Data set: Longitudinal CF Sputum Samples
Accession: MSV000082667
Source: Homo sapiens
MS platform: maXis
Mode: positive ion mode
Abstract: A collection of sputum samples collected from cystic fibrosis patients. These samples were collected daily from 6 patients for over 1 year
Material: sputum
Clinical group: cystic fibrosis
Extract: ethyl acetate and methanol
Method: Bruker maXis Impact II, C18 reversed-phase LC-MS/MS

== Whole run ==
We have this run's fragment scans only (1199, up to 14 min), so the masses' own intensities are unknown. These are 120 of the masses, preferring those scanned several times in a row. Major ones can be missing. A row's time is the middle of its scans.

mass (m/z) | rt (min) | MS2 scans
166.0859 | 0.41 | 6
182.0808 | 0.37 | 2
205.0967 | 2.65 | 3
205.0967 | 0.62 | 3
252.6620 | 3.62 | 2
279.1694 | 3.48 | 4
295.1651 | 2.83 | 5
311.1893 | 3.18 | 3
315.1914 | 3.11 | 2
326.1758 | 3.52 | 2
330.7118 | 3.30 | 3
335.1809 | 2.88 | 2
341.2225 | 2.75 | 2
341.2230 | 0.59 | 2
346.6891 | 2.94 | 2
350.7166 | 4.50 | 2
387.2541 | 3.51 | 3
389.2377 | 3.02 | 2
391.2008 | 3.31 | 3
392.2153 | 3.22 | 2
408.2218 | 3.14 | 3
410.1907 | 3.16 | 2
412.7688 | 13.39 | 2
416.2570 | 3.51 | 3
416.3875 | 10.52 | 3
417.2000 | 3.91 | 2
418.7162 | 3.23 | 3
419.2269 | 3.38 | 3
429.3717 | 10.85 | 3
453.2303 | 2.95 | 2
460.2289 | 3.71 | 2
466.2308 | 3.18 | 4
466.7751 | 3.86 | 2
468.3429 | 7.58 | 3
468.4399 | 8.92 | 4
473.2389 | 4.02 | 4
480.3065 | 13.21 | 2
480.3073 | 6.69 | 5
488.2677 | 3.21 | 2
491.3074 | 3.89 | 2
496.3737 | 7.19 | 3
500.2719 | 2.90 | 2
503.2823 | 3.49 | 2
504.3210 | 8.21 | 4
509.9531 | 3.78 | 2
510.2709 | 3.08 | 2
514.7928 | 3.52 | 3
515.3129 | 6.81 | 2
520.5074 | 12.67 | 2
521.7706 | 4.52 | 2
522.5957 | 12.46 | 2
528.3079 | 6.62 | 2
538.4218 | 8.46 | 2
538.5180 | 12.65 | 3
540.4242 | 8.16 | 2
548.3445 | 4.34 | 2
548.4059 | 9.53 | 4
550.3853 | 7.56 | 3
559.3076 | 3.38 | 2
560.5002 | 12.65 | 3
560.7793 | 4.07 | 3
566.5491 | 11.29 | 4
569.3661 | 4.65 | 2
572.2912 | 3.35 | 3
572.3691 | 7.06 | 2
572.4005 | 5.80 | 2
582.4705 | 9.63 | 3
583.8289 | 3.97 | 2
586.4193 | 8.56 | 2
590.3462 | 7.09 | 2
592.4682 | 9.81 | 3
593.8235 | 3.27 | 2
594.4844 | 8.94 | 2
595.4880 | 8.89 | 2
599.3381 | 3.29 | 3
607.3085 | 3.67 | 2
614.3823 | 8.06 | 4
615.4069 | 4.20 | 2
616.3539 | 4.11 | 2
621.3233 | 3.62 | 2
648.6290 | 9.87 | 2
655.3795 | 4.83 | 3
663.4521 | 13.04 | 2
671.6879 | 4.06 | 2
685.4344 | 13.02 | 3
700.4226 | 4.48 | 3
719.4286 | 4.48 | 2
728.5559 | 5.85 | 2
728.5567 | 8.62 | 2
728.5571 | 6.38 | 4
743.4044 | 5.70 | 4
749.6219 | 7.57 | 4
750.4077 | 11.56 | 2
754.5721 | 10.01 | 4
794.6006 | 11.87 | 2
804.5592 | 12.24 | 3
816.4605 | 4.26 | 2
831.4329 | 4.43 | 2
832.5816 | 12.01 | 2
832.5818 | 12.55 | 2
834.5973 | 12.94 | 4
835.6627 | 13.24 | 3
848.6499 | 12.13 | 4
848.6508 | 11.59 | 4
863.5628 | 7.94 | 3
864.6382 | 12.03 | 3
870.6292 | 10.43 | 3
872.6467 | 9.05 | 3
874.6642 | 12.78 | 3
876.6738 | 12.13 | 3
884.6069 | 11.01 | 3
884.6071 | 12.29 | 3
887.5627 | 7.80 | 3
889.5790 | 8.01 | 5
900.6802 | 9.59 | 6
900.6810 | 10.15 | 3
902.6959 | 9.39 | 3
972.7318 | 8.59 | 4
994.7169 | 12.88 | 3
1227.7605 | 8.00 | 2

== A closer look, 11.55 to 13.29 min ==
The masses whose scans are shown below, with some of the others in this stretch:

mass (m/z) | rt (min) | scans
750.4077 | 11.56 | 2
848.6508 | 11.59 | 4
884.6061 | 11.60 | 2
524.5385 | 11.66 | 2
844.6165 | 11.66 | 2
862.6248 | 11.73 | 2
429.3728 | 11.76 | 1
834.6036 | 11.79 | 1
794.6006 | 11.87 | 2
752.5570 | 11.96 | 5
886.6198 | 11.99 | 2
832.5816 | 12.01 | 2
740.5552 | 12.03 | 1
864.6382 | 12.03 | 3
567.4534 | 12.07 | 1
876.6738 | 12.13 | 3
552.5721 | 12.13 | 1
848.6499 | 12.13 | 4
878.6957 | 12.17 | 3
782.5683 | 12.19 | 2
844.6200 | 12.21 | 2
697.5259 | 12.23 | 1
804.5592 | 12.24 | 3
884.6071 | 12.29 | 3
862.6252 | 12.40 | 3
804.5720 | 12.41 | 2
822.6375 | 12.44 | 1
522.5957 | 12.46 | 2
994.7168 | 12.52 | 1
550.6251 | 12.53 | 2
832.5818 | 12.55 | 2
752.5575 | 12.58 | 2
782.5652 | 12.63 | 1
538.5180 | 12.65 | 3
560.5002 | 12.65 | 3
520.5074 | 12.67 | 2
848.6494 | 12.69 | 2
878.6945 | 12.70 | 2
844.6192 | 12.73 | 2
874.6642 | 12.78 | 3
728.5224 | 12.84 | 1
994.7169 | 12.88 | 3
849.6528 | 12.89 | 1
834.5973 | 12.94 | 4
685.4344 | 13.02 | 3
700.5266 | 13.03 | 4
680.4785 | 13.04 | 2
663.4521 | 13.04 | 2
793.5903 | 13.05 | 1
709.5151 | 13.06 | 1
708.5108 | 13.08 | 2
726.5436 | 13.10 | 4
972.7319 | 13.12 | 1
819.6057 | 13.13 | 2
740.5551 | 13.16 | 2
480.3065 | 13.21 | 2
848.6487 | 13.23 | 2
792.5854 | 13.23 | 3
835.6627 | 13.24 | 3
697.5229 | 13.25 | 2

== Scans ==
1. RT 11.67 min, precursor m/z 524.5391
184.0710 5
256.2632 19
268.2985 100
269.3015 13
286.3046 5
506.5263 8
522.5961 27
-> Ion C34H70NO2+, likely [M+H]+ of C34H69NO2; structure open. (p = 0.94).
Peak assignments:
  506.5263: C34H68NO+
  268.2985: C18H38N+
  256.2632: C16H34NO+

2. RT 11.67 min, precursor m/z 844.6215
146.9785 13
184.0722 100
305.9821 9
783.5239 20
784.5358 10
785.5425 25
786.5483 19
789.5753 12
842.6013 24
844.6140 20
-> Ion formula probably C50H87NO7P+. This scan alone may not settle the call. (p = 0.70).
Peak assignments:
  844.6140: C50H87NO7P+ precursor
  789.5753: C47H82O7P+
  785.5425: C47H78O7P+

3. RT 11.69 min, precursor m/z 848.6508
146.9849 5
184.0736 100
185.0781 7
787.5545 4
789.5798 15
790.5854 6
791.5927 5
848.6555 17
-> A weak lead: PC O-42:6, C50H90NO7P, [M+H]+. This scan alone may not settle the call. (p = 0.69).
Peak assignments:
  848.6555: C50H91NO7P+ precursor
  791.5927: C47H84O7P+
  789.5798: C47H82O7P+

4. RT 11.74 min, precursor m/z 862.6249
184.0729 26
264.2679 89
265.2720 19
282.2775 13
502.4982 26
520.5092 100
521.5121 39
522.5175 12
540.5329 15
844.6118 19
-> A weak lead: Hex2Cer 34:1;O2, C46H87NO13, [M+H]+. (p = 0.61).
Peak assignments:
  844.6118: C46H86NO12+
  540.5329: C34H70NO3+
  520.5092: C34H66NO2+
  502.4982: C34H64NO+
  282.2775: C18H36NO+
  264.2679: C18H34N+

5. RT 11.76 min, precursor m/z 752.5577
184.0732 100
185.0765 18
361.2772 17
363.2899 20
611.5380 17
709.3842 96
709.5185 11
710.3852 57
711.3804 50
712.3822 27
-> Ion formula probably C43H79NO7P+. Some main peaks are unassigned, so the spectrum may be mixed.

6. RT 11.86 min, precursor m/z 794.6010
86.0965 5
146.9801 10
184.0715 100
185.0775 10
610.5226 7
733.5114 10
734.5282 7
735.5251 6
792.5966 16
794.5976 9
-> The ion is C46H85NO7P+. This scan alone may not settle the call.

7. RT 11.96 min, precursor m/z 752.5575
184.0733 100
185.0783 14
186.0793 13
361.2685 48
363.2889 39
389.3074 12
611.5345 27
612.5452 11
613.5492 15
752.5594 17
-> Ion formula probably C43H79NO7P+. (p = 0.74). Likely class: Glycerophospholipids.
Peak assignments:
  752.5594: C43H79NO7P+ precursor
  612.5452: C37H75NO3P+
  389.3074: C28H39N+•
  363.2889: C23H39O3+

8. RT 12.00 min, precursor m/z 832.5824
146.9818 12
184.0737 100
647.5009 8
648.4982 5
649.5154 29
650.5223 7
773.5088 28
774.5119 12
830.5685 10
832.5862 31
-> Ion formula probably C46H84NNaO8P+. (p = 0.61). Likely class: Glycerophospholipids.
Peak assignments:
  832.5862: C46H84NNaO8P+ precursor
  773.5088: C43H75NaO8P+
  650.5223: C37H74NNaO4P+
  146.9818: C2H5NaO4P+

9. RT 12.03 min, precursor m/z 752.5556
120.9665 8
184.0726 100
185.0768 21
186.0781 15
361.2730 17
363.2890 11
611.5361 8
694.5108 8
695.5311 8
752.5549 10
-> Ion formula probably C43H79NO7P+. (p = 0.77). Likely class: Glycerophospholipids.
Peak assignments:
  752.5549: C43H79NO7P+ precursor
  611.5361: C41H71O3+
  363.2890: C23H39O3+
  361.2730: C23H37O3+

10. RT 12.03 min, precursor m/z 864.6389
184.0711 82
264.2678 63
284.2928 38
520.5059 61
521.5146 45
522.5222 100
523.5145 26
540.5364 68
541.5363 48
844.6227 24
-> Neutral losses: C12H20O10 to 540.5364.

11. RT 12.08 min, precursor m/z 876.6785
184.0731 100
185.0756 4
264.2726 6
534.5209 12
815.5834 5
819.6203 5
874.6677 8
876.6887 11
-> Likely the lipid PC O-44:6 (C52H94NO7P, [M+H]+). This scan alone may not settle the call. (p = 0.71).
Peak assignments:
  876.6887: C52H95NO7P+ precursor
  819.6203: C49H88O7P+
  534.5209: C35H68NO2+

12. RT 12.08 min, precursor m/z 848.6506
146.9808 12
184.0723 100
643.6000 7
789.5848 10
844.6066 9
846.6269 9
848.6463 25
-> Ion C50H91NO7P+, likely [M+H]+ of C50H90NO7P; structure open. (p = 0.74). Likely class: Glycerophospholipids.
Peak assignments:
  848.6463: C50H91NO7P+ precursor
  643.6000: C43H79O3+

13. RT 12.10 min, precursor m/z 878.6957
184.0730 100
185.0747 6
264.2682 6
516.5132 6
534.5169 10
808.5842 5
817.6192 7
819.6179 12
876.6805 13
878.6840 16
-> Ion C52H97NO7P+, likely [M+H]+ of C52H96NO7P; structure open. (p = 0.74). Likely class: Glycerophospholipids.
Peak assignments:
  516.5132: C35H66NO+
  264.2682: C18H34N+

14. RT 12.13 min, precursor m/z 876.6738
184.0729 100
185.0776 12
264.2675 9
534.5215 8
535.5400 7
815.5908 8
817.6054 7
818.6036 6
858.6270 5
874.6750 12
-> A weak lead: PC O-44:7, C52H92NO7P, [M+H]+. What was isolated is the M+2 isotope of that ion. (p = 0.58)

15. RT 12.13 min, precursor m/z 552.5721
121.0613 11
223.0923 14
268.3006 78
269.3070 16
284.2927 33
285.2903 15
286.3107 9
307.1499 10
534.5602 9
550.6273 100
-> The ion is C36H74NO2+. This scan alone may not settle the call.

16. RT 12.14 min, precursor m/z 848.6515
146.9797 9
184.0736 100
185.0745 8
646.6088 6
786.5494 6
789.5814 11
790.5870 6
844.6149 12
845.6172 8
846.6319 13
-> Likely the lipid PC O-42:6 (C50H90NO7P, [M+H]+). (p = 0.74).
Peak assignments:
  646.6088: C42H80NO3+

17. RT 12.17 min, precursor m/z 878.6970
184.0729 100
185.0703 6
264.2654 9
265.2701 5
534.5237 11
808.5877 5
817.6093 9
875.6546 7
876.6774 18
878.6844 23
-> Ion C52H97NO7P+, likely [M+H]+ of C52H96NO7P; structure open. (p = 0.80). Likely class: Glycerophospholipids.
Peak assignments:
  534.5237: C35H68NO2+

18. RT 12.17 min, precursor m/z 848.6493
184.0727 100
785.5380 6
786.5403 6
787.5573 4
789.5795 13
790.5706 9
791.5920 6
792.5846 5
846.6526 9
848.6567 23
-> Ion C50H91NO7P+, likely [M+H]+ of C50H90NO7P; structure open. This scan alone may not settle the call. (p = 0.93).
Peak assignments:
  792.5846: C46H83NO7P+
  791.5920: C47H84O7P+
  790.5706: C46H81NO7P+
  789.5795: C47H82O7P+

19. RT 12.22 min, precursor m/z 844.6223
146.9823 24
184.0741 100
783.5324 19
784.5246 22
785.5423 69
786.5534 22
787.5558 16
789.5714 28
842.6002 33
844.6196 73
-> Ion formula probably C50H87NO7P+. This scan alone may not settle the call.

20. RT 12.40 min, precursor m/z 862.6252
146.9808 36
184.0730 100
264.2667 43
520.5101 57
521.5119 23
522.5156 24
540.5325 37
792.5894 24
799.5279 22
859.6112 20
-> Unassigned.

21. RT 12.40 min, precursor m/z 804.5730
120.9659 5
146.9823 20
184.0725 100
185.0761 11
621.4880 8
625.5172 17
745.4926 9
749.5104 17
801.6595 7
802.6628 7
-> Ion formula probably C43H83NO10P+. (p = 0.72). Likely class: Glycerophospholipids.
Peak assignments:
  621.4880: C41H65O4+
Candidates for C43H83NO10P [M]+, with the chance of each:
  C=CC(=O)OCCCCCCCCCCCCCCCC(=O)OC(COC(=O)CCCCCCCCCCCCCCC)COP(=O)(O)OCC[N+](C)(C)C: 0.09
  not listed: 0.91

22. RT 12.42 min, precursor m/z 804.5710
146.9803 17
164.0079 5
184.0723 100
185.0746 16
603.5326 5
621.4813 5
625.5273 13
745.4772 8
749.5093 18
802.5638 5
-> Ion C43H83NO10P+, likely [M+H]+ of C43H82NO10P; structure open. (p = 0.72). Likely class: Glycerophospholipids.
Peak assignments:
  621.4813: C34H70O7P+
  603.5326: C39H71O4+
  146.9803: C3HNO6+•

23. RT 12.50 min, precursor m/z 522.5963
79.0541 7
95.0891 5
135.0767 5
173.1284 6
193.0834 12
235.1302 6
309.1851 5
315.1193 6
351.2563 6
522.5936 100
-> Ion formula probably C36H76N+.

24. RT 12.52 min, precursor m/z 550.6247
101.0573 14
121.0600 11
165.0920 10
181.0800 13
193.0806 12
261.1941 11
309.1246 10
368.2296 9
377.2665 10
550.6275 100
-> Ion formula probably C38H80N+. This scan alone may not settle the call.

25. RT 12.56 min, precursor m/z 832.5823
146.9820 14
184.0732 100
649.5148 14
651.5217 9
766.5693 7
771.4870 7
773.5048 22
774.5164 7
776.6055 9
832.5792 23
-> Ion formula probably C46H84NNaO8P+. (p = 0.61). Likely class: Glycerophospholipids.
Peak assignments:
  832.5792: C46H84NNaO8P+ precursor
  773.5048: C43H75NaO8P+
  146.9820: C2H5NaO4P+

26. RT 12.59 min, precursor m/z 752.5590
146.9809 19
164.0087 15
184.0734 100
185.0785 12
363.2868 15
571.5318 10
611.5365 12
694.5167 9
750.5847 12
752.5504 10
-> Ion formula probably C43H79NO7P+. (p = 0.72). Likely class: Glycerophospholipids.
Peak assignments:
  752.5504: C43H79NO7P+ precursor
  694.5167: C40H73NO6P+
  611.5365: C41H71O3+
  363.2868: C23H39O3+

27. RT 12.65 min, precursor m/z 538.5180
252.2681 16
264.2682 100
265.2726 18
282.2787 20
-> Level 3: Cer 18:1;O2/16:0 | C34H67NO3 | [M+H]+.
Peak assignments:
  282.2787: C18H36NO+
  264.2682: C18H34N+
  252.2681: C17H34N+

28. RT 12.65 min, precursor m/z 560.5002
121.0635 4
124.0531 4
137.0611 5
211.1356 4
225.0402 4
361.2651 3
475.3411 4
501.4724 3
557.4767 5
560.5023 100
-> Appears at about the same time as scan 27, and together they fit one molecule, C34H67NO3, as [M+H]+ there and [M+Na]+ here. So this ion is probably C34H67NNaO3+.

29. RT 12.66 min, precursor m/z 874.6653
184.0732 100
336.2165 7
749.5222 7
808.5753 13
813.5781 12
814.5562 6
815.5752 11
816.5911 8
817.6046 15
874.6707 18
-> Ion C52H93NO7P+, likely [M+H]+ of C52H92NO7P; structure open. (p = 0.74). Likely class: Glycerophospholipids.
Peak assignments:
  874.6707: C52H93NO7P+ precursor
  816.5911: C48H83NO7P+
  336.2165: C19H30NO4+

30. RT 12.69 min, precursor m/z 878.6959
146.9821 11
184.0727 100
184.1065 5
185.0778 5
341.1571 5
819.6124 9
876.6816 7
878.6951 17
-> Likely the lipid PC O-44:5 (C52H96NO7P, [M+H]+). (p = 0.74)

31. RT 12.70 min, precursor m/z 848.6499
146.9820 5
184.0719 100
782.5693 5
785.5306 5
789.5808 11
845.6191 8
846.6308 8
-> Ion formula probably C48H92NNaO7P+. (p = 0.78). Likely class: Glycerophospholipids. This scan alone may not settle the call.
Peak assignments:
  146.9820: C2H5NaO4P+

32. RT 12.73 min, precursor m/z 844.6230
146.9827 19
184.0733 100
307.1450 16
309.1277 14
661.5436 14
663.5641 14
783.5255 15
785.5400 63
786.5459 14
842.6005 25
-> Ion formula probably C50H87NO7P+. This scan alone may not settle the call. (p = 0.66).
Peak assignments:
  309.1277: C23H17O+
  307.1450: C17H24O3P+

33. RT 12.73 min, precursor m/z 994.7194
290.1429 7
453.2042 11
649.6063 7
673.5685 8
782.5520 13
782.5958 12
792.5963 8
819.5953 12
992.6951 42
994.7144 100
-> Ion formula probably C54H101NNaO13+. This ion alone may not settle the call.

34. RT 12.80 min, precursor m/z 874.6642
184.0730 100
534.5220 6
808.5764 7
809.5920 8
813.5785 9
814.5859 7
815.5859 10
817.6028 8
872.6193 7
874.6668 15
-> Likely the lipid PC O-44:7 (C52H92NO7P, [M+H]+). (p = 0.74).
Peak assignments:
  874.6668: C52H93NO7P+ precursor
  534.5220: C35H68NO2+

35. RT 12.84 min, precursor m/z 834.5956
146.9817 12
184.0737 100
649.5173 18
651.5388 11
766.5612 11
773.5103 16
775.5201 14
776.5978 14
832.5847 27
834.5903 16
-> Likely the lipid PC 40:6 (C48H84NO8P, [M+H]+). (p = 0.88)

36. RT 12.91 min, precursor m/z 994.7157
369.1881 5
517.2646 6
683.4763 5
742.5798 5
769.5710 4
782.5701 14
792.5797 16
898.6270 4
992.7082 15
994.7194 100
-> Likely the lipid Hex2Cer 42:2;O2 (C54H101NO13, [M+Na]+). This ion alone may not settle the call. (p = 0.83).
Peak assignments:
  994.7194: C54H101NNaO13+ precursor
  782.5701: C42H81NNaO10+
  769.5710: C43H79NO10+•
  517.2646: C25H41O11+
  369.1881: C17H30NaO7+

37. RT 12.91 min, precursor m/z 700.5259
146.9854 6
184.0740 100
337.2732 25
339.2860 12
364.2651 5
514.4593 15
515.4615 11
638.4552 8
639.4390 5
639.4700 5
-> Ion formula probably C39H75NO7P+.

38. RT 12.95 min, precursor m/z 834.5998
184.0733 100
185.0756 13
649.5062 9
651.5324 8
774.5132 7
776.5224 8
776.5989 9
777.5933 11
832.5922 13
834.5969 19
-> Ion C48H85NO8P+, likely [M+H]+ of C48H84NO8P; structure open. (p = 0.93). Likely class: Glycerophospholipids.
Peak assignments:
  776.5224: C44H75NO8P+

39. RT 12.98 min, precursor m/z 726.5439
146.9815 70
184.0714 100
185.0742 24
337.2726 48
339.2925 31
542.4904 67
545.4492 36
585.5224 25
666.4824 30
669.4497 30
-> Ion formula probably C41H77NO7P+. This scan alone may not settle the call.

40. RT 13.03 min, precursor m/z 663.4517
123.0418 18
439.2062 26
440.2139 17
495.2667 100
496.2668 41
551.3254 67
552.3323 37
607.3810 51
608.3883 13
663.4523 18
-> Tentatively Tris(2,4-di-tert-butylphenyl)phosphate, CC(C)(C)c1ccc(OP(=O)(Oc2ccc(C(C)(C)C)cc2C(C)(C)C)Oc2ccc(C(C)(C)C)cc2C(C)(C)C)c(C(C)(C)C)c1 (C42H63O4P, [M+H]+).

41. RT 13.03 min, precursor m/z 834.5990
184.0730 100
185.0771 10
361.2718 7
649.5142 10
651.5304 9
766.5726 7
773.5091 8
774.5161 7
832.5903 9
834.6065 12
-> Ion C48H85NO8P+, likely [M+H]+ of C48H84NO8P; structure open. (p = 0.97). Likely class: Glycerophospholipids.
Peak assignments:
  834.6065: C48H85NO8P+ precursor
  766.5726: C44H81NO7P+
  649.5142: C36H74O7P+
  361.2718: C23H37O3+

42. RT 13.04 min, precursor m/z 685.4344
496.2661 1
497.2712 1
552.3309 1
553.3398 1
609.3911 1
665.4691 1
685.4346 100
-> Appears at about the same time as scan 40, and the two masses fit one molecule, C42H63O4P, as [M+H]+ there and [M+Na]+ here. So this ion is probably C42H63NaO4P+.

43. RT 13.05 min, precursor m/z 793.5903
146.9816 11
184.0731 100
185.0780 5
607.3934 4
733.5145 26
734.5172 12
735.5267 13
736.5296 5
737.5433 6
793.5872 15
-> A weak lead: PC O-38:6, C46H82NO7P, [M+H]+. What was isolated is the M+1 isotope of that ion. (p = 0.63)

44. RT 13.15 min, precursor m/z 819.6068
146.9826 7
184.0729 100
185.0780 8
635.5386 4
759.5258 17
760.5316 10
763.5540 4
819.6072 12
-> A weak lead: PC O-40:7, C48H84NO7P, [M+H]+. What was isolated is the M+1 isotope of that ion. (p = 0.67)

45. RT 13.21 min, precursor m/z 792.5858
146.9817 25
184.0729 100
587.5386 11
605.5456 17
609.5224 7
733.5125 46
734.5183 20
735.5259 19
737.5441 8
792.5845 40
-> Ion formula probably C46H83NO7P+. This scan alone may not settle the call. (p = 0.64).
Peak assignments:
  792.5845: C46H83NO7P+ precursor
  737.5441: C43H78O7P+
  733.5125: C43H74O7P+
  587.5386: C39H71O3+

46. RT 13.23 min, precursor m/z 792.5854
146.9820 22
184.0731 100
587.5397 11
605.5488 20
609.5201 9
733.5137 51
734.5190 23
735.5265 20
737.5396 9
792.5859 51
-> Ion formula probably C46H83NO7P+. This scan alone may not settle the call. (p = 0.67).
Peak assignments:
  792.5859: C46H83NO7P+ precursor
  733.5137: C43H74O7P+
  605.5488: C39H73O4+
  587.5397: C39H71O3+

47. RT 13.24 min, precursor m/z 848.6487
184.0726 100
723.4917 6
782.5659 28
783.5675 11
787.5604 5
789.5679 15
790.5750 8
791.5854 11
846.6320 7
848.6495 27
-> Ion formula probably C48H92NNaO7P+. (p = 0.79) Likely class: Glycerophospholipids.

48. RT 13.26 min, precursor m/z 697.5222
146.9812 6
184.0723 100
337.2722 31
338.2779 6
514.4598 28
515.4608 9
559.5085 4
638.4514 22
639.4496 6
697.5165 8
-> The ion is C37H75N2NaO6P+. (p = 0.95).
Peak assignments:
  697.5165: C37H75N2NaO6P+ precursor
  638.4514: C34H66NNaO6P+
  146.9812: C2H5NaO4P+

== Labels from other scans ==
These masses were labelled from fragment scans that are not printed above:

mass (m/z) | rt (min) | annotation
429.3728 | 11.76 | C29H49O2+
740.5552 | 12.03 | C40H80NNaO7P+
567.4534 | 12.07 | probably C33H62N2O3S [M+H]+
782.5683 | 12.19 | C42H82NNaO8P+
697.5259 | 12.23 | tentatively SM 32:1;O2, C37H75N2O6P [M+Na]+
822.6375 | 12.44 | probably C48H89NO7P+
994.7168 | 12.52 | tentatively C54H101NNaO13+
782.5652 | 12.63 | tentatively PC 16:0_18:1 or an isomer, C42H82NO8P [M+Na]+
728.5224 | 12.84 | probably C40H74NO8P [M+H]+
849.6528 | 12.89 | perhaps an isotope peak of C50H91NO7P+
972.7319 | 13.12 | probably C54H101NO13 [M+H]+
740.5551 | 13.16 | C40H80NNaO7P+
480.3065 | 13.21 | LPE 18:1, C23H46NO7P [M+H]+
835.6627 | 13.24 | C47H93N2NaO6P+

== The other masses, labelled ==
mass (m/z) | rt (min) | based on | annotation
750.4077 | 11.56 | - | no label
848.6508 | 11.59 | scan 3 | tentatively PC O-42:6, C50H90NO7P [M+H]+
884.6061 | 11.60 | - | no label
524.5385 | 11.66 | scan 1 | probably C34H69NO2 [M+H]+
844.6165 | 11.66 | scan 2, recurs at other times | tentatively C50H87NO7P+ (perhaps background, or a peak's tail)
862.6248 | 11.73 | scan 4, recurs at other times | tentatively Hex2Cer 34:1;O2, C46H87NO13 [M+H]+ (perhaps background, or a peak's tail)
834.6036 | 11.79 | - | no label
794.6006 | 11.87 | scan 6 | probably C46H85NO7P+
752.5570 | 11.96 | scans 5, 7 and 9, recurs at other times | tentatively C43H79NO7P+ (the spectrum may be mixed) (perhaps background, or a peak's tail)
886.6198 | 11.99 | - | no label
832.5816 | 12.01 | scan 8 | tentatively C46H84NNaO8P+
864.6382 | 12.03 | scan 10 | no label
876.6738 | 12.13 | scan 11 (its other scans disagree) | likely PC O-44:6, C52H94NO7P [M+H]+
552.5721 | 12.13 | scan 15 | probably C36H74NO2+
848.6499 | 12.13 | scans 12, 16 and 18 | likely PC O-42:6, C50H90NO7P [M+H]+
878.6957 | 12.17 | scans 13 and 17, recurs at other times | probably C52H96NO7P [M+H]+ (perhaps background, or a peak's tail)
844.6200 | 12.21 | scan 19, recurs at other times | tentatively C50H87NO7P+ (perhaps background, or a peak's tail)
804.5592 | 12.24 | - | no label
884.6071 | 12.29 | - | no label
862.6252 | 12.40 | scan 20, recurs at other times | no label (perhaps background, or a peak's tail)
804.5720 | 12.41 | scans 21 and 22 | probably C43H82NO10P [M+H]+
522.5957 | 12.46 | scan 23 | tentatively C36H76N+
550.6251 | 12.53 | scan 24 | tentatively C38H80N+
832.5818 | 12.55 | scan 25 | tentatively C46H84NNaO8P+
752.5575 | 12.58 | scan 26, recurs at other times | tentatively C43H79NO7P+ (perhaps background, or a peak's tail)
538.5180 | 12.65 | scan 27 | Cer 18:1;O2/16:0, C34H67NO3 [M+H]+
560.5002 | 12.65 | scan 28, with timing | probably [M+Na]+ of the molecule that gives 538.5180 (Cer 18:1;O2/16:0)
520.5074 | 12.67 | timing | probably [M+H-H2O]+ of the molecule that gives 538.5180 (Cer 18:1;O2/16:0)
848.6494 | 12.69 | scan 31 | tentatively C48H92NNaO7P+
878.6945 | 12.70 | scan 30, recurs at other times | likely PC O-44:5, C52H96NO7P [M+H]+ (perhaps background, or a peak's tail)
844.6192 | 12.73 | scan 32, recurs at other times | tentatively C50H87NO7P+ (perhaps background, or a peak's tail)
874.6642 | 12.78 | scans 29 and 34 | likely PC O-44:7, C52H92NO7P [M+H]+
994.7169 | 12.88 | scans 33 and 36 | likely Hex2Cer 42:2;O2, C54H101NO13 [M+Na]+
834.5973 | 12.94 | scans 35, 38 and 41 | likely PC 40:6, C48H84NO8P [M+H]+
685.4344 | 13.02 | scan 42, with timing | probably [M+Na]+ of the molecule that gives 663.4521 (tentatively Tris(2,4-di-tert-butylphenyl)phosphate), usually a lab contaminant
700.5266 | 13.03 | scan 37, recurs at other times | tentatively C39H75NO7P+ (perhaps background, or a peak's tail)
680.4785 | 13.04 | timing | probably [M+NH4]+ of the molecule that gives 663.4521 (tentatively Tris(2,4-di-tert-butylphenyl)phosphate), usually a lab contaminant
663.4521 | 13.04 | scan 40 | tentatively Tris(2,4-di-tert-butylphenyl)phosphate, C42H63O4P [M+H]+, usually a lab contaminant
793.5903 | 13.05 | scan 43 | perhaps an isotope peak of C46H83NO7P+
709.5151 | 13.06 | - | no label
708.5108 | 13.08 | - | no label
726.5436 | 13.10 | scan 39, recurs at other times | tentatively C41H77NO7P+ (perhaps background, or a peak's tail)
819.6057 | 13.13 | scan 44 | perhaps an isotope peak of C48H85NO7P+
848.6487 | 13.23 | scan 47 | tentatively C48H92NNaO7P+
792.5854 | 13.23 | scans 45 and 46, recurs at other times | tentatively C46H83NO7P+ (perhaps background, or a peak's tail)
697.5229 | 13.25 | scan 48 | C37H75N2NaO6P+

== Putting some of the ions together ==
- At 12.65 min, 3 masses probably come from one molecule, Cer 18:1;O2/16:0 (C34H67NO3): 538.5180 [M+H]+, 560.5002 [M+Na]+ and 520.5074 [M+H-H2O]+.
- At 13.04 min, 3 masses probably come from one molecule, tentatively Tris(2,4-di-tert-butylphenyl)phosphate (C42H63O4P), usually a lab contaminant: 663.4521 [M+H]+, 685.4344 [M+Na]+ and 680.4785 [M+NH4]+.